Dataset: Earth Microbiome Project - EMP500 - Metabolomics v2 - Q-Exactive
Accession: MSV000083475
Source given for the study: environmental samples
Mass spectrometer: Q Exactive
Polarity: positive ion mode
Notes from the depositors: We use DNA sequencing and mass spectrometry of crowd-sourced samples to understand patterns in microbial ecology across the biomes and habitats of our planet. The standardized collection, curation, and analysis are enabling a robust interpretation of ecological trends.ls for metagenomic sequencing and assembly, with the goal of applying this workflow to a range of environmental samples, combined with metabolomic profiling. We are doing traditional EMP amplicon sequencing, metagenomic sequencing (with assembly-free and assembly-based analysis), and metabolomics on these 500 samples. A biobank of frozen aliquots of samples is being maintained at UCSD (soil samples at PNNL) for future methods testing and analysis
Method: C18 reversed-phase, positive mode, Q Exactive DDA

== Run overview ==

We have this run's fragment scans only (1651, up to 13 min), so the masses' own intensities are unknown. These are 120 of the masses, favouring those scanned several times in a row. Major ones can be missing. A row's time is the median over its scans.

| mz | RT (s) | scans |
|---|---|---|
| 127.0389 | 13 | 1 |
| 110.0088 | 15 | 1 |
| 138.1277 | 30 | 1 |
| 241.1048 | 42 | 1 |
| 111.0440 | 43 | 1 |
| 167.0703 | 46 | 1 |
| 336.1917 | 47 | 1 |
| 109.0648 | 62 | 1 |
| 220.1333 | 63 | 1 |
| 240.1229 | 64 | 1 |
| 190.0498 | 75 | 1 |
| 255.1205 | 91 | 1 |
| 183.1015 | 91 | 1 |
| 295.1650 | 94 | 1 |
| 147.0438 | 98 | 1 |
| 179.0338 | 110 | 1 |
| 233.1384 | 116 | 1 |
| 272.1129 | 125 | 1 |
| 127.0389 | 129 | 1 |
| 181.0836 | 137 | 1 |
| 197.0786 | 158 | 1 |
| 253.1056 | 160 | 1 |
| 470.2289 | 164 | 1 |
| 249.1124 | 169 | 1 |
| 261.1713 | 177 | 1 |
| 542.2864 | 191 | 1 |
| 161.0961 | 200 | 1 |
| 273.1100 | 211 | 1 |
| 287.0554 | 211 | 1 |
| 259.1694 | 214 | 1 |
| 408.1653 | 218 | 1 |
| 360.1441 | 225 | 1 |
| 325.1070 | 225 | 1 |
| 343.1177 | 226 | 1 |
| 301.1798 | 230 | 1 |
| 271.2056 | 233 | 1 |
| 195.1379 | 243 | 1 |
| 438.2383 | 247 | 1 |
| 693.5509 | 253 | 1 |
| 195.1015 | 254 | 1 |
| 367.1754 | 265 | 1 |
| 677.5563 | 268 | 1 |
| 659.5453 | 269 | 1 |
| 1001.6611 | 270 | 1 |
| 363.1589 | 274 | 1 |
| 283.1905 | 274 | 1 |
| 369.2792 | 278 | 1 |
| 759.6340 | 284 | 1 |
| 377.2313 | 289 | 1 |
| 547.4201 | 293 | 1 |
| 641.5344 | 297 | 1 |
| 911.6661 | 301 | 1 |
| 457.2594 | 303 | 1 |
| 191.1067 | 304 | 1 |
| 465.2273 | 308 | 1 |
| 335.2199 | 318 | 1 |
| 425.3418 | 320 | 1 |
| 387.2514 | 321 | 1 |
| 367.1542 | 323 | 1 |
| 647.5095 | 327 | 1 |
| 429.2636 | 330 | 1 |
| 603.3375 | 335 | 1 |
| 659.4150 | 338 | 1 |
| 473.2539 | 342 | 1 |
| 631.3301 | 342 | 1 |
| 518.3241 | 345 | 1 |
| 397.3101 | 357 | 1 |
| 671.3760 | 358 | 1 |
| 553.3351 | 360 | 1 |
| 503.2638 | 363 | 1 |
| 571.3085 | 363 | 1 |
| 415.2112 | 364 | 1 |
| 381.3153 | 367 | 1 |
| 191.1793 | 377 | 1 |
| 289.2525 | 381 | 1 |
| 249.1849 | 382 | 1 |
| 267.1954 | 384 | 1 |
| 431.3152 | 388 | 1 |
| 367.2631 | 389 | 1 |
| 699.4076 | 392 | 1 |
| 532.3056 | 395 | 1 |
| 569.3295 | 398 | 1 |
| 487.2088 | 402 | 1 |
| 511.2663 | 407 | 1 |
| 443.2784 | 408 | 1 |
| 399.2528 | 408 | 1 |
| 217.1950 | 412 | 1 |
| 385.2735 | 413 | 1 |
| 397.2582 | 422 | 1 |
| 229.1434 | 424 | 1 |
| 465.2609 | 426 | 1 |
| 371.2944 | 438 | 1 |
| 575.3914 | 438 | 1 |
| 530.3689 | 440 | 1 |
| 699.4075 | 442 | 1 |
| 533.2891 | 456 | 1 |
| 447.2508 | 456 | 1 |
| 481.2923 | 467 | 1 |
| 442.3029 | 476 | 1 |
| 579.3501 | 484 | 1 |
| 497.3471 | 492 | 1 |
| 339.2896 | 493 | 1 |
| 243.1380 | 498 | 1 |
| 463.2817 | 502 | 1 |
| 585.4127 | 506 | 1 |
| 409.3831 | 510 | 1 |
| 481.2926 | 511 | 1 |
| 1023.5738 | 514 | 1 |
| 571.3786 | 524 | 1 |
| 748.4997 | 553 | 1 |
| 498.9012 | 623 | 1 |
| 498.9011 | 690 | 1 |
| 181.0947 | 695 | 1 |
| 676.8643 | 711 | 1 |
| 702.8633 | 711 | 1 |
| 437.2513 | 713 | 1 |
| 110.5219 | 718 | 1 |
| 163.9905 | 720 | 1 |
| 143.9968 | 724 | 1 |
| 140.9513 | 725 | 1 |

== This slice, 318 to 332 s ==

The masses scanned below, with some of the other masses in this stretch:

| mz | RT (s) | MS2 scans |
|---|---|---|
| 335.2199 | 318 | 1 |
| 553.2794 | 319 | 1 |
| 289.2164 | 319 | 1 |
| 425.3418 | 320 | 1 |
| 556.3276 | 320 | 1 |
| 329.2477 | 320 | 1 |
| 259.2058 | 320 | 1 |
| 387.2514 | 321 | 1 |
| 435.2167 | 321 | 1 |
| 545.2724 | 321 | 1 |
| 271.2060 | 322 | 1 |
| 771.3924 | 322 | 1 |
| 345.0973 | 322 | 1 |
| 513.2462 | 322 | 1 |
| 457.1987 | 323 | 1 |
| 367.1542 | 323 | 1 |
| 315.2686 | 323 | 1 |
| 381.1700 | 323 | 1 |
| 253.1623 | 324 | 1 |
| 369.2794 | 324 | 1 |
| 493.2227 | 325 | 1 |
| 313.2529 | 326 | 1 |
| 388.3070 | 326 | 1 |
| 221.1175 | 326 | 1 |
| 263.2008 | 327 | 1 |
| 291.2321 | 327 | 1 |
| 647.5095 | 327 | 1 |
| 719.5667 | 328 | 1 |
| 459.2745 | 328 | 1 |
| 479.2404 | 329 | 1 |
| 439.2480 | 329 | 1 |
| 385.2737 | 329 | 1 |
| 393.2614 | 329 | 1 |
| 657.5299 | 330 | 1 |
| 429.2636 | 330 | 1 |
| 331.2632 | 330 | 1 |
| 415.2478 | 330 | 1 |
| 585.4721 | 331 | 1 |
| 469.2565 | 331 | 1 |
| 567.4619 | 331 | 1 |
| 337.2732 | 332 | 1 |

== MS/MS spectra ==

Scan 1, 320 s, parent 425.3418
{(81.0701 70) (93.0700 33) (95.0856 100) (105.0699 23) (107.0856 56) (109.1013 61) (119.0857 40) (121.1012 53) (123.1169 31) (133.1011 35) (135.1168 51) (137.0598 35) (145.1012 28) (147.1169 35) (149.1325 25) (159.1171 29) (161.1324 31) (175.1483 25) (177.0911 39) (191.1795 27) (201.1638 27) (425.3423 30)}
The ion is C29H45O2+. Estimated probability 0.90. Likely class: Prenol lipids.
Annotated peaks: 425.3423 C29H45O2+ precursor; 201.1638 C15H21+; 191.1795 C14H23+; 177.0911 C11H13O2+; 175.1483 C13H19+; 161.1324 C12H17+; 149.1325 C11H17+; 147.1169 C11H15+; 137.0598 C8H9O2+; 123.1169 C9H15+; 119.0857 C9H11+; 109.1013 C8H13+; 107.0856 C8H11+; 105.0699 C8H9+; 95.0856 C7H11+; 93.0700 C7H9+; 81.0701 C6H9+

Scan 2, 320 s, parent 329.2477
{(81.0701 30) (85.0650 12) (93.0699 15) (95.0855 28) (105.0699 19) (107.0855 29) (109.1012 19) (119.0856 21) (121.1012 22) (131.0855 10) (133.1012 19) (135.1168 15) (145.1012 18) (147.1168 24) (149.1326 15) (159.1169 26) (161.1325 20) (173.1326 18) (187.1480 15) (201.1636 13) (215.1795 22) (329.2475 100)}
The ion is C22H33O2+. Estimated probability 1.00.
Annotated peaks: 329.2475 C22H33O2+ precursor; 215.1795 C16H23+ loss of C6H10O2; 201.1636 C15H21+ loss of C7H12O2; 187.1480 C14H19+ loss of C8H14O2; 173.1326 C13H17+ loss of C9H16O2; 161.1325 C12H17+ loss of C10H16O2; 149.1326 C11H17+ loss of C11H16O2; 147.1168 C11H15+ loss of C11H18O2; 131.0855 C10H11+ loss of C12H22O2; 119.0856 C9H11+; 109.1012 C8H13+; 107.0855 C8H11+; 105.0699 C8H9+; 95.0855 C7H11+; 93.0699 C7H9+; 85.0650 C5H9O+; 81.0701 C6H9+

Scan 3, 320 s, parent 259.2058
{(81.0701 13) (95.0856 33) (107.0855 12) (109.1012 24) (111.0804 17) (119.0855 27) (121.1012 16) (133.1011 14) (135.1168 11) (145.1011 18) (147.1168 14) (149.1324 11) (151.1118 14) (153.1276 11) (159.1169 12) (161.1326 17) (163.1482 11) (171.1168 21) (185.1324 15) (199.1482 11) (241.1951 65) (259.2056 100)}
The ion is C18H27O+. Estimated probability 1.00.
Annotated peaks: 259.2056 C18H27O+ precursor; 241.1951 C18H25+ loss of H2O; 199.1482 C15H19+ loss of C3H8O; 185.1324 C14H17+ loss of C4H10O; 171.1168 C13H15+ loss of C5H12O; 163.1482 C12H19+ loss of C6H8O; 161.1326 C12H17+ loss of C6H10O; 153.1276 C10H17O+ loss of C8H10; 151.1118 C10H15O+ loss of C8H12; 149.1324 C11H17+ loss of C7H10O; 147.1168 C11H15+ loss of C7H12O; 119.0855 C9H11+ loss of C9H16O; 111.0804 C7H11O+ loss of C11H16; 109.1012 C8H13+ loss of C10H14O; 107.0855 C8H11+ loss of C10H16O; 95.0856 C7H11+ loss of C11H16O; 81.0701 C6H9+ loss of C12H18O

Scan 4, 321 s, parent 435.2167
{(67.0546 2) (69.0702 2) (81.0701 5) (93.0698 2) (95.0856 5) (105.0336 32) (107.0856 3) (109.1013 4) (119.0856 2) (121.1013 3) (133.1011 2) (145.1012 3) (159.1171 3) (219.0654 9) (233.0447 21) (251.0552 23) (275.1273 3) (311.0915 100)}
Tentative composition C27H31O5+. Estimated probability 0.76.
Annotated peaks: 311.0915 C18H15O5+ loss of C9H16; 233.0447 C12H9O5+; 219.0654 C12H11O4+; 105.0336 C7H5O+; 95.0856 C7H11+; 81.0701 C6H9+

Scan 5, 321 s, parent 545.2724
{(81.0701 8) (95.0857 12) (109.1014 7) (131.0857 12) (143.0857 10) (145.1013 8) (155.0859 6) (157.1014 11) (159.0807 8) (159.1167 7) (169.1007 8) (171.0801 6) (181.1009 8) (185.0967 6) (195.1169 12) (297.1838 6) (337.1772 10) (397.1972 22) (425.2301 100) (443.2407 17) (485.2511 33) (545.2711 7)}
Tentative composition C28H42NaO9+. Estimated probability 0.88.
Candidates for C28H42O9 [M+Na]+, with the chance of each: 0.14 Ivain Ii, CC(=O)OCC12C(OC(C)=O)CC(C)C(C)(C3CC4CCOC4O3)C1CCC(OC(=O)C(C)C)C21CO1; 0.04 CC(=O)OC1CCC(C)(OC(C)=O)C2OC(C=C1C)C1C2C(C(C)C)CC(OC(C)=O)C1(C)OC(C)=O; 0.04 C=C1CC2OC(C3C(C(C)C)CC(OC(C)=O)C(O)(CC(C)=O)C23)C(C)(OC(C)=O)CCC1OC(C)=O; 0.78 none of these
Annotated peaks: 545.2711 C28H42NaO9+ precursor; 485.2511 C26H38NaO7+ loss of C2H4O2; 443.2407 C24H36NaO6+ loss of C4H6O3; 425.2301 C24H34NaO5+ loss of C4H8O4; 337.1772 C20H26NaO3+; 195.1169 C15H15+; 185.0967 C13H13O+; 181.1009 C14H13+; 171.0801 C12H11O+; 169.1007 C13H13+; 159.0807 C11H11O+; 157.1014 C12H13+; 155.0859 C12H11+; 143.0857 C11H11+; 131.0857 C10H11+; 109.1014 C8H13+; 95.0857 C7H11+; 81.0701 C6H9+

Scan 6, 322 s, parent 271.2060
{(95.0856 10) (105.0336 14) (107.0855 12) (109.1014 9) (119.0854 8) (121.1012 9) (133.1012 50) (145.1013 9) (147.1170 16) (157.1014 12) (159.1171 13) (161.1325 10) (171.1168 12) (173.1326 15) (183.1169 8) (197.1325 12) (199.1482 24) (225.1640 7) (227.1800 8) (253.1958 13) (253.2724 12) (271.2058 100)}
The ion is C19H27O+. Estimated probability 1.00.
Annotated peaks: 271.2058 C19H27O+ precursor; 253.1958 C19H25+ loss of H2O; 227.1800 C17H23+ loss of C2H4O; 225.1640 C17H21+ loss of C2H6O; 199.1482 C15H19+ loss of C4H8O; 197.1325 C15H17+ loss of C4H10O; 183.1169 C14H15+ loss of C5H12O; 173.1326 C13H17+ loss of C6H10O; 171.1168 C13H15+ loss of C6H12O; 161.1325 C12H17+ loss of C7H10O; 157.1014 C12H13+ loss of C7H14O; 147.1170 C11H15+ loss of C8H12O; 119.0854 C9H11+ loss of C10H16O; 109.1014 C8H13+ loss of C11H14O; 107.0855 C8H11+ loss of C11H16O; 105.0336 C7H5O+ loss of C12H22; 95.0856 C7H11+ loss of C12H16O

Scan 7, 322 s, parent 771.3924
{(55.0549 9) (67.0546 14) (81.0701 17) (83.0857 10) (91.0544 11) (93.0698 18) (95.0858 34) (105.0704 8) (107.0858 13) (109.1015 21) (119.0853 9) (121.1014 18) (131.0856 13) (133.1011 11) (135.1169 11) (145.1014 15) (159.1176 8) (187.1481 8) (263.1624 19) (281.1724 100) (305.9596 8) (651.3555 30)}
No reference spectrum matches. No formula scored well. By mass alone: 131.0856 C10H11+, 119.0853 C9H11+, 109.1015 C8H13+, 107.0858 C8H11+, 105.0704 C8H9+, 95.0858 C7H11+, 93.0698 C7H9+, 91.0544 C7H7+, 83.0857 C6H11+, 81.0701 C6H9+, 67.0546 C5H7+.

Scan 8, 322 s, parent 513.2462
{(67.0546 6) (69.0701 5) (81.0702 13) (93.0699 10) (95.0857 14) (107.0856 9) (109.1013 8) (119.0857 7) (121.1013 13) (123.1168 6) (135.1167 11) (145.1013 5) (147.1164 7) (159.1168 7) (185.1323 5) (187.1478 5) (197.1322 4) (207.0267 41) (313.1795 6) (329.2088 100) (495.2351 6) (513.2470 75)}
Tentative composition C27H38NaO8+. Estimated probability 0.81.
Annotated peaks: 513.2470 C27H38NaO8+ precursor; 495.2351 C27H36NaO7+ loss of H2O; 329.2088 C19H30NaO3+ loss of C8H8O5; 313.1795 C20H25O3+; 207.0267 C8H8NaO5+; 197.1322 C15H17+; 187.1478 C14H19+; 185.1323 C14H17+; 147.1164 C11H15+; 123.1168 C9H15+; 119.0857 C9H11+; 109.1013 C8H13+; 107.0856 C8H11+; 95.0857 C7H11+; 93.0699 C7H9+; 81.0702 C6H9+; 69.0701 C5H9+; 67.0546 C5H7+

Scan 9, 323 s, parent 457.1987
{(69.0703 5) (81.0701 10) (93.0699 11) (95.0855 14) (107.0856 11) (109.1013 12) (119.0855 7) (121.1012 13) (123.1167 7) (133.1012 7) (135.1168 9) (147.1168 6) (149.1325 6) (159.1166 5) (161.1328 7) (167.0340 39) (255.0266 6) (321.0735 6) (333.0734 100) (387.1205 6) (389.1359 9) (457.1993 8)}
Tentative composition C27H30NaO5+. Another ion of the same compound would help confirm this. Estimated probability 0.74.
Annotated peaks: 457.1993 C27H30NaO5+ precursor; 389.1359 C22H22NaO5+ loss of C5H8; 387.1205 C22H20NaO5+ loss of C5H10; 333.0734 C18H14NaO5+ loss of C9H16; 321.0735 C17H14NaO5+ loss of C10H16; 255.0266 C12H8NaO5+; 167.0340 C8H7O4+; 161.1328 C12H17+; 149.1325 C11H17+; 147.1168 C11H15+; 123.1167 C9H15+; 119.0855 C9H11+; 109.1013 C8H13+; 107.0856 C8H11+; 95.0855 C7H11+; 93.0699 C7H9+; 81.0701 C6H9+; 69.0703 C5H9+

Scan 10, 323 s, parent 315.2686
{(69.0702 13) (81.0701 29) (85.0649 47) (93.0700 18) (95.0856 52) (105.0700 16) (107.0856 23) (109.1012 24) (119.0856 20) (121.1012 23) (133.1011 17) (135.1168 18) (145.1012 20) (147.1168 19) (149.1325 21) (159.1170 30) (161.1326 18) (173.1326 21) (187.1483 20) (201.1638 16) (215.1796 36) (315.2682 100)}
The ion is C22H35O+. Estimated probability 1.00. Likely class: Steroids and steroid derivatives.
Annotated peaks: 315.2682 C22H35O+ precursor; 215.1796 C16H23+ loss of C6H12O; 201.1638 C15H21+ loss of C7H14O; 187.1483 C14H19+ loss of C8H16O; 173.1326 C13H17+ loss of C9H18O; 161.1326 C12H17+ loss of C10H18O; 149.1325 C11H17+ loss of C11H18O; 147.1168 C11H15+ loss of C11H20O; 119.0856 C9H11+ loss of C13H24O; 109.1012 C8H13+; 107.0856 C8H11+; 105.0700 C8H9+; 95.0856 C7H11+; 93.0700 C7H9+; 85.0649 C5H9O+; 81.0701 C6H9+; 69.0702 C5H9+

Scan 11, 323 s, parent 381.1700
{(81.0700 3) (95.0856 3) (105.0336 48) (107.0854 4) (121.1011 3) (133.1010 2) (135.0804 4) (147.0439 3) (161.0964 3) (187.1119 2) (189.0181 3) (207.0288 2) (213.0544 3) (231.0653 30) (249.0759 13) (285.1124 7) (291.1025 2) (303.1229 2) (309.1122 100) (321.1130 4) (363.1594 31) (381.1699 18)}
The ion is C23H25O5+. Estimated probability 1.00. Likely class: Benzene and substituted derivatives.
Annotated peaks: 381.1699 C23H25O5+ precursor; 363.1594 C23H23O4+ loss of H2O; 309.1122 C19H17O4+ loss of C4H8O; 285.1124 C17H17O4+ loss of C6H8O; 249.0759 C13H13O5+ loss of C10H12; 231.0653 C13H11O4+ loss of C10H14O; 105.0336 C7H5O+

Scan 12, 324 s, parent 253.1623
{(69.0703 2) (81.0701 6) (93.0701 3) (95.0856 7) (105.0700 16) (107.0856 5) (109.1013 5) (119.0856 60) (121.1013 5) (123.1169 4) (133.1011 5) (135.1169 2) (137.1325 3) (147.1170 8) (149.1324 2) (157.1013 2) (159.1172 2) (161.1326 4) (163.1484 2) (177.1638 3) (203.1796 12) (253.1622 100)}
Tentative composition C15H25OS+. This scan alone may not settle the call. Estimated probability 0.83.
Annotated peaks: 253.1622 C15H25OS+ precursor; 203.1796 C15H23+ loss of H2OS; 177.1638 C13H21+ loss of C2H4OS; 161.1326 C12H17+ loss of C3H8OS; 147.1170 C11H15+ loss of C4H10OS; 137.1325 C10H17+ loss of C5H8OS; 123.1169 C9H15+ loss of C6H10OS; 119.0856 C9H11+ loss of C6H14OS; 109.1013 C8H13+ loss of C7H12OS; 107.0856 C8H11+ loss of C7H14OS; 105.0700 C8H9+ loss of C7H16OS; 95.0856 C7H11+ loss of C8H14OS; 93.0701 C7H9+ loss of C8H16OS; 81.0701 C6H9+ loss of C9H16OS

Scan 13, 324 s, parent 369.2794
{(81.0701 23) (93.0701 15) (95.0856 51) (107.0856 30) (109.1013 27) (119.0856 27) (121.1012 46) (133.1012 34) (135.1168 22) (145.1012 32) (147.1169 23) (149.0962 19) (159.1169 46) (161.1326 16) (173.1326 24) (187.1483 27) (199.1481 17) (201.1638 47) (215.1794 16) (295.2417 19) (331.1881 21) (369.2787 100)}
The ion is C25H37O2+. Estimated probability 0.96.
Annotated peaks: 369.2787 C25H37O2+ precursor; 295.2417 C22H31+ loss of C3H6O2; 215.1794 C16H23+ loss of C9H14O2; 201.1638 C15H21+ loss of C10H16O2; 199.1481 C15H19+ loss of C10H18O2; 187.1483 C14H19+ loss of C11H18O2; 173.1326 C13H17+ loss of C12H20O2; 161.1326 C12H17+; 149.0962 C10H13O+; 147.1169 C11H15+; 119.0856 C9H11+; 109.1013 C8H13+; 107.0856 C8H11+; 95.0856 C7H11+; 93.0701 C7H9+; 81.0701 C6H9+

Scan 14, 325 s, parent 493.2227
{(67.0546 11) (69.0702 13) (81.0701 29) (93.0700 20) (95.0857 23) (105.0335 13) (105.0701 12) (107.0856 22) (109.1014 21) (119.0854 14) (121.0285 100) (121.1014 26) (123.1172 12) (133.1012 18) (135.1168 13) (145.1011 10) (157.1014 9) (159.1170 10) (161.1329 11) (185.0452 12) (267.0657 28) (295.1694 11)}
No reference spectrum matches. Formula candidates: C29H33O7+ 0.55. Assuming C29H33O7+: assigned ions: 295.1694 C20H23O2+, 267.0657 C16H11O4+, 185.0452 C8H9O5+, 161.1329 C12H17+, 157.1014 C12H13+, 123.1172 C9H15+, 121.0285 C7H5O2+, 119.0854 C9H11+, 109.1014 C8H13+, 107.0856 C8H11+, 105.0701 C8H9+, 105.0335 C7H5O+, 95.0857 C7H11+, 93.0700 C7H9+, 81.0701 C6H9+, 69.0702 C5H9+, 67.0546 C5H7+.

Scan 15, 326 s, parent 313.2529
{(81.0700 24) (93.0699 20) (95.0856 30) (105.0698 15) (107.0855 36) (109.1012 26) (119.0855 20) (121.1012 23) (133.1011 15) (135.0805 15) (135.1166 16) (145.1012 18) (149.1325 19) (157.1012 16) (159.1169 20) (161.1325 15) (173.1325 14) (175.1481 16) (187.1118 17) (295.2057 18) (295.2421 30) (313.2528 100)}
The ion is C22H33O+. Estimated probability 1.00. Likely class: Steroids and steroid derivatives.
Annotated peaks: 313.2528 C22H33O+ precursor; 295.2421 C22H31+ loss of H2O; 187.1118 C13H15O+ loss of C9H18; 175.1481 C13H19+ loss of C9H14O; 173.1325 C13H17+ loss of C9H16O; 161.1325 C12H17+ loss of C10H16O; 157.1012 C12H13+ loss of C10H20O; 149.1325 C11H17+ loss of C11H16O; 135.0805 C9H11O+ loss of C13H22; 119.0855 C9H11+ loss of C13H22O; 109.1012 C8H13+; 107.0855 C8H11+; 105.0698 C8H9+; 95.0856 C7H11+; 93.0699 C7H9+; 81.0700 C6H9+

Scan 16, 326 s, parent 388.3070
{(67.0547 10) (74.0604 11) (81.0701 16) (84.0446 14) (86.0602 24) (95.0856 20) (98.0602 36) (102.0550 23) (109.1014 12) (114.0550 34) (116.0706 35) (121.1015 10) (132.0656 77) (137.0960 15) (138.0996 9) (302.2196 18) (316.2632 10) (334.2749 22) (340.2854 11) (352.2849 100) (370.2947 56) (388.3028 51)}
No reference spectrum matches. No formula scored well. Losses from the precursor: 2 H2O to 352.2849, 3 H2O to 334.2749. By mass alone: 137.0960 C9H13O+, 132.0656 C5H10NO3+, 116.0706 C5H10NO2+, 114.0550 C5H8NO2+, 109.1014 C8H13+, 102.0550 C4H8NO2+, 98.0602 C5H8NO+, 95.0856 C7H11+, 86.0602 C4H8NO+, 84.0446 C4H6NO+, 81.0701 C6H9+, 74.0604 C3H8NO+, 67.0547 C5H7+.

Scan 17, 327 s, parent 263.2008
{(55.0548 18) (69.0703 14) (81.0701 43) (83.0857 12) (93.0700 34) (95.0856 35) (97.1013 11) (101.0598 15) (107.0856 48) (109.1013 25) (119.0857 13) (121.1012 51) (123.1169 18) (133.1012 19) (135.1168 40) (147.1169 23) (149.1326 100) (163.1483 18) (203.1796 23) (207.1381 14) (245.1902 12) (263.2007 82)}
The ion is C17H27O2+. Estimated probability 1.00.
Annotated peaks: 263.2007 C17H27O2+ precursor; 245.1902 C17H25O+ loss of H2O; 207.1381 C13H19O2+ loss of C4H8; 203.1796 C15H23+ loss of C2H4O2; 163.1483 C12H19+ loss of C5H8O2; 149.1326 C11H17+ loss of C6H10O2; 147.1169 C11H15+ loss of C6H12O2; 123.1169 C9H15+ loss of C8H12O2; 119.0857 C9H11+ loss of C8H16O2; 109.1013 C8H13+ loss of C9H14O2; 107.0856 C8H11+ loss of C9H16O2; 101.0598 C5H9O2+ loss of C12H18; 97.1013 C7H13+ loss of C10H14O2; 95.0856 C7H11+ loss of C10H16O2; 93.0700 C7H9+ loss of C10H18O2; 83.0857 C6H11+ loss of C11H16O2; 81.0701 C6H9+ loss of C11H18O2; 69.0703 C5H9+ loss of C12H18O2; 55.0548 C4H7+

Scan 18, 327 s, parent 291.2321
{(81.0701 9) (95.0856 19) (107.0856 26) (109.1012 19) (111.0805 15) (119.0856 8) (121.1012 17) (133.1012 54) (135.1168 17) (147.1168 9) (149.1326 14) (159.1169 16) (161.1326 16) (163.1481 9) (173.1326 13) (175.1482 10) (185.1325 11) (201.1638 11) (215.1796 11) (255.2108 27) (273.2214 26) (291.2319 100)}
Likely formula C19H30O2 ([M+H]+, ion C19H31O2+). Estimated probability 0.88.
Annotated peaks: 291.2319 C19H31O2+ precursor; 273.2214 C19H29O+ loss of H2O; 255.2108 C19H27+ loss of 2 H2O; 215.1796 C16H23+ loss of C3H8O2; 201.1638 C15H21+ loss of C4H10O2; 175.1482 C13H19+ loss of C6H12O2; 173.1326 C13H17+ loss of C6H14O2; 163.1481 C12H19+ loss of C7H12O2; 161.1326 C12H17+ loss of C7H14O2; 149.1326 C11H17+ loss of C8H14O2; 147.1168 C11H15+ loss of C8H16O2; 119.0856 C9H11+ loss of C10H20O2; 111.0805 C7H11O+ loss of C12H20O; 109.1012 C8H13+ loss of C11H18O2; 107.0856 C8H11+ loss of C11H20O2; 95.0856 C7H11+ loss of C12H20O2; 81.0701 C6H9+

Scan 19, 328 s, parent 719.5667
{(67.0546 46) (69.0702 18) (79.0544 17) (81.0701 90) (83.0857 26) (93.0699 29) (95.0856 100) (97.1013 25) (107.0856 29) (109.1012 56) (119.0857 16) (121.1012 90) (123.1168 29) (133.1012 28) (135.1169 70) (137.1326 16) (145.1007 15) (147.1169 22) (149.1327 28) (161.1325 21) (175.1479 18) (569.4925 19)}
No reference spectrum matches. Formula candidates: C40H79O10+ 0.86. Top candidate: [M+H]+ of C40H78O10. Assuming C40H79O10+: fragment formulas: 569.4925 C38H65O3+, 175.1479 C13H19+, 161.1325 C12H17+, 149.1327 C11H17+, 147.1169 C11H15+, 137.1326 C10H17+, 123.1168 C9H15+, 119.0857 C9H11+, 109.1012 C8H13+, 107.0856 C8H11+, 97.1013 C7H13+, 95.0856 C7H11+, 93.0699 C7H9+, 83.0857 C6H11+, 81.0701 C6H9+, 79.0544 C6H7+, 69.0702 C5H9+, 67.0546 C5H7+.

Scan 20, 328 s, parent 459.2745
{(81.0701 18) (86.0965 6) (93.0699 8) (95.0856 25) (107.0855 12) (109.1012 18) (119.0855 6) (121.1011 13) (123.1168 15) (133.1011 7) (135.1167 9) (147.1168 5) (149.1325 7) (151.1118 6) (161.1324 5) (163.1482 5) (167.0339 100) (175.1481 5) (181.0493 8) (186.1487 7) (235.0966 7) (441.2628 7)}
The ion is C27H39O6+. Estimated probability 0.98. Likely class: Prenol lipids.
Annotated peaks: 441.2628 C27H37O5+ loss of H2O; 235.0966 C13H15O4+; 181.0493 C9H9O4+; 175.1481 C13H19+; 167.0339 C8H7O4+; 163.1482 C12H19+; 161.1324 C12H17+; 151.1118 C10H15O+; 149.1325 C11H17+; 147.1168 C11H15+; 123.1168 C9H15+; 119.0855 C9H11+; 109.1012 C8H13+; 107.0855 C8H11+; 95.0856 C7H11+; 93.0699 C7H9+; 81.0701 C6H9+

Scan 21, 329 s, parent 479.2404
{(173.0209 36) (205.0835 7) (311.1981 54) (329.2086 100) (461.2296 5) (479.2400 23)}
Likely formula C27H36O6 ([M+Na]+, ion C27H36NaO6+). Estimated probability 0.94. Likely class: Prenol lipids.
Candidates for C27H36O6 [M+Na]+, with the chance of each: 0.07 Asiaticusinol C, C=C(CCC=C(C)CCC=C(C)C(=O)O)C(O)CCC(C)=CCc1cc(C(=O)O)ccc1O; 0.05 Asiaticusinol B, CC(=CCc1cc(C(=O)O)ccc1O)CC=CC(C)(O)CCC=C(C)CCC=C(C)C(=O)O; 0.03 CC(C)=CCCC(=CC(O)CC(C)=CCCC(C)=CCc1cc(C(=O)O)ccc1O)C(=O)O (in silico); 0.85 none of these
Annotated peaks: 479.2400 C27H36NaO6+ precursor; 461.2296 C27H34NaO5+ loss of H2O; 329.2086 C19H30NaO3+ loss of C8H6O3; 311.1981 C19H28NaO2+ loss of C8H8O4; 205.0835 C10H14NaO3+; 173.0209 C8H6NaO3+

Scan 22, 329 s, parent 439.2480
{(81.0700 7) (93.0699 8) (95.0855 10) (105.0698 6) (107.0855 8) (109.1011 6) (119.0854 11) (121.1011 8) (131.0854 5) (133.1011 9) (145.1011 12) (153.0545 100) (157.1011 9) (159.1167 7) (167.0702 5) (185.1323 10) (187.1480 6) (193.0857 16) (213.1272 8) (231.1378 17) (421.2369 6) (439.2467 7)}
The ion is C27H35O5+. Estimated probability 1.00.
Annotated peaks: 439.2467 C27H35O5+ precursor; 421.2369 C27H33O4+ loss of H2O; 231.1378 C15H19O2+; 213.1272 C15H17O+; 193.0857 C11H13O3+; 187.1480 C14H19+; 185.1323 C14H17+; 167.0702 C9H11O3+; 157.1011 C12H13+; 153.0545 C8H9O3+; 131.0854 C10H11+; 119.0854 C9H11+; 109.1011 C8H13+; 107.0855 C8H11+; 105.0698 C8H9+; 95.0855 C7H11+; 93.0699 C7H9+; 81.0700 C6H9+

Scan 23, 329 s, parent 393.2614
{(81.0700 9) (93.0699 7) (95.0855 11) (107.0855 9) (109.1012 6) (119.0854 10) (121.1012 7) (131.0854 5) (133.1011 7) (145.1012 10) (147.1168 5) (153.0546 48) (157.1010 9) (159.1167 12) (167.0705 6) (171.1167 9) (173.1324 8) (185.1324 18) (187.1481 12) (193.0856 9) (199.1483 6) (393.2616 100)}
The ion is C21H38NaO5+. Another ion of the same compound would help confirm this. Estimated probability 0.92.
Annotated peaks: 393.2616 C21H38NaO5+ precursor; 199.1483 C15H19+; 193.0856 C11H13O3+; 187.1481 C14H19+; 185.1324 C14H17+; 173.1324 C13H17+; 171.1167 C13H15+; 167.0705 C9H11O3+; 157.1010 C12H13+; 153.0546 C8H9O3+; 147.1168 C11H15+; 131.0854 C10H11+; 119.0854 C9H11+; 109.1012 C8H13+; 107.0855 C8H11+; 95.0855 C7H11+; 93.0699 C7H9+; 81.0700 C6H9+

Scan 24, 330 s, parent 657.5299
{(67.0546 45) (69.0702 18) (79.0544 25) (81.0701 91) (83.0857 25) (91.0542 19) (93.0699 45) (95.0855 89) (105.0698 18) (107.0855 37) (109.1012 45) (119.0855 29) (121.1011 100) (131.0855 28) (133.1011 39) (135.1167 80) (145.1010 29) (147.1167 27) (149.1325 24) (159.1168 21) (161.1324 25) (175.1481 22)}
Tentative composition C38H73O8+. Another ion of the same compound would help confirm this. Estimated probability 0.51.
Annotated peaks: 175.1481 C13H19+; 161.1324 C12H17+; 149.1325 C11H17+; 147.1167 C11H15+; 131.0855 C10H11+; 119.0855 C9H11+; 109.1012 C8H13+; 107.0855 C8H11+; 105.0698 C8H9+; 95.0855 C7H11+; 93.0699 C7H9+; 91.0542 C7H7+; 83.0857 C6H11+; 81.0701 C6H9+; 79.0544 C6H7+; 69.0702 C5H9+; 67.0546 C5H7+

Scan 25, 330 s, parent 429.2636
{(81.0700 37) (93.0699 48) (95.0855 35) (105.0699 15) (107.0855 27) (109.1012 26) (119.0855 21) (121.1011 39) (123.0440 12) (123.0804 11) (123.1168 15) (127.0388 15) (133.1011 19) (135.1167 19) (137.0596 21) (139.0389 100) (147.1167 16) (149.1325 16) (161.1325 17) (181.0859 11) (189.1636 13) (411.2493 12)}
The ion is C26H37O5+. Estimated probability 1.00.
Annotated peaks: 189.1636 C14H21+; 181.0859 C10H13O3+; 161.1325 C12H17+; 149.1325 C11H17+; 147.1167 C11H15+; 139.0389 C7H7O3+; 137.0596 C8H9O2+; 127.0388 C6H7O3+; 123.1168 C9H15+; 123.0804 C8H11O+; 123.0440 C7H7O2+; 119.0855 C9H11+; 109.1012 C8H13+; 107.0855 C8H11+; 105.0699 C8H9+; 95.0855 C7H11+; 93.0699 C7H9+; 81.0700 C6H9+

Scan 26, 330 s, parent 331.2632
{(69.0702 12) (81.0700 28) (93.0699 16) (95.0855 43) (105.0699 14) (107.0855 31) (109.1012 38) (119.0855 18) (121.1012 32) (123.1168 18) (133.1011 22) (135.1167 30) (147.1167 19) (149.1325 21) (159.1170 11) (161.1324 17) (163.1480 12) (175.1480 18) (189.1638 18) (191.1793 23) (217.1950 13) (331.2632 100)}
Tentatively the lipid FA 22:4;O (C22H36O3, [M+H-H2O]+). Estimated probability 0.81.
Annotated peaks: 331.2632 C22H35O2+ precursor; 217.1950 C16H25+ loss of C6H10O2; 191.1793 C14H23+ loss of C8H12O2; 189.1638 C14H21+ loss of C8H14O2; 175.1480 C13H19+ loss of C9H16O2; 163.1480 C12H19+ loss of C10H16O2; 161.1324 C12H17+ loss of C10H18O2; 149.1325 C11H17+ loss of C11H18O2; 147.1167 C11H15+ loss of C11H20O2; 123.1168 C9H15+; 119.0855 C9H11+; 109.1012 C8H13+; 107.0855 C8H11+; 105.0699 C8H9+; 95.0855 C7H11+; 93.0699 C7H9+; 81.0700 C6H9+; 69.0702 C5H9+

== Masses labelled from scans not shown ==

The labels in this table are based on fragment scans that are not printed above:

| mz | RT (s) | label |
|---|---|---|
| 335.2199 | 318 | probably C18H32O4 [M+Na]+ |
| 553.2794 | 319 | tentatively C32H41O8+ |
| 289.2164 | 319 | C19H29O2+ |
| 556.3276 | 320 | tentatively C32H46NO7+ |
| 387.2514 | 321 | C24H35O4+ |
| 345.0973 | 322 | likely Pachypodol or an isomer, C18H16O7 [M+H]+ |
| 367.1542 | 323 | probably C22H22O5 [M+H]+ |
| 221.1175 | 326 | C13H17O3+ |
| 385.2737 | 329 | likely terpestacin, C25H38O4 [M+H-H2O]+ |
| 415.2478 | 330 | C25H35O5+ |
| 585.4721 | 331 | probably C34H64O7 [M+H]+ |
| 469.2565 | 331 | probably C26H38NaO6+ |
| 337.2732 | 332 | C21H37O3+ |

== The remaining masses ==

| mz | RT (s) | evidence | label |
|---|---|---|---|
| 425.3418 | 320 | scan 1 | C29H45O2+ |
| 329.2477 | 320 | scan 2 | C22H33O2+ |
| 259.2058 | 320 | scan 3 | C18H27O+ |
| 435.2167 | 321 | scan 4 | tentatively C27H31O5+ |
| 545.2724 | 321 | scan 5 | tentatively C28H42NaO9+ |
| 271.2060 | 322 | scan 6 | C19H27O+ |
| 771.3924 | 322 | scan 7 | unassigned |
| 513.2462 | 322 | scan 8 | tentatively C27H38NaO8+ |
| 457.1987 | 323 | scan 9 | tentatively C27H30NaO5+ |
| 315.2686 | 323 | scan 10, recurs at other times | C22H35O+ (perhaps background, or a peak's tail) |
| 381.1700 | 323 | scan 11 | C23H25O5+ |
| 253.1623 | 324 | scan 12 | tentatively C15H25OS+ |
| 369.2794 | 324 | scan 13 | C25H37O2+ |
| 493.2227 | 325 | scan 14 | unassigned |
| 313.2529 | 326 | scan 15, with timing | probably [M+H-2H2O]+ of the molecule that gives 331.2632 (tentatively FA 22:4;O) |
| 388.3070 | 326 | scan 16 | unassigned |
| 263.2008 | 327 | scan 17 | C17H27O2+ |
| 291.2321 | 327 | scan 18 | probably C19H30O2 [M+H]+ |
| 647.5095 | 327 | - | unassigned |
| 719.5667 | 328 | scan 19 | unassigned |
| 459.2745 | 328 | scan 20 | C27H39O6+ |
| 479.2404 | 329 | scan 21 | probably C27H36O6 [M+Na]+ |
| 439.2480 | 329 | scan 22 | C27H35O5+ |
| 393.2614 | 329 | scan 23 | probably C21H38NaO5+ |
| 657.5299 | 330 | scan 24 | tentatively C38H73O8+ |
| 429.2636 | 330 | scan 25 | C26H37O5+ |
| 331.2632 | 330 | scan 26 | tentatively FA 22:4;O, C22H36O3 [M+H-H2O]+ |
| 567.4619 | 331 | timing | probably [M+H-H2O]+ of the molecule that gives 585.4721 (C34H64O7) |

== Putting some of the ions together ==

- At 330 s, 2 masses probably come from one molecule, tentatively FA 22:4;O (C22H36O3): 331.2632 [M+H-H2O]+ and 313.2529 [M+H-2H2O]+.
- At 331 s, 2 masses probably come from one molecule, C34H64O7: 585.4721 [M+H]+ and 567.4619 [M+H-H2O]+.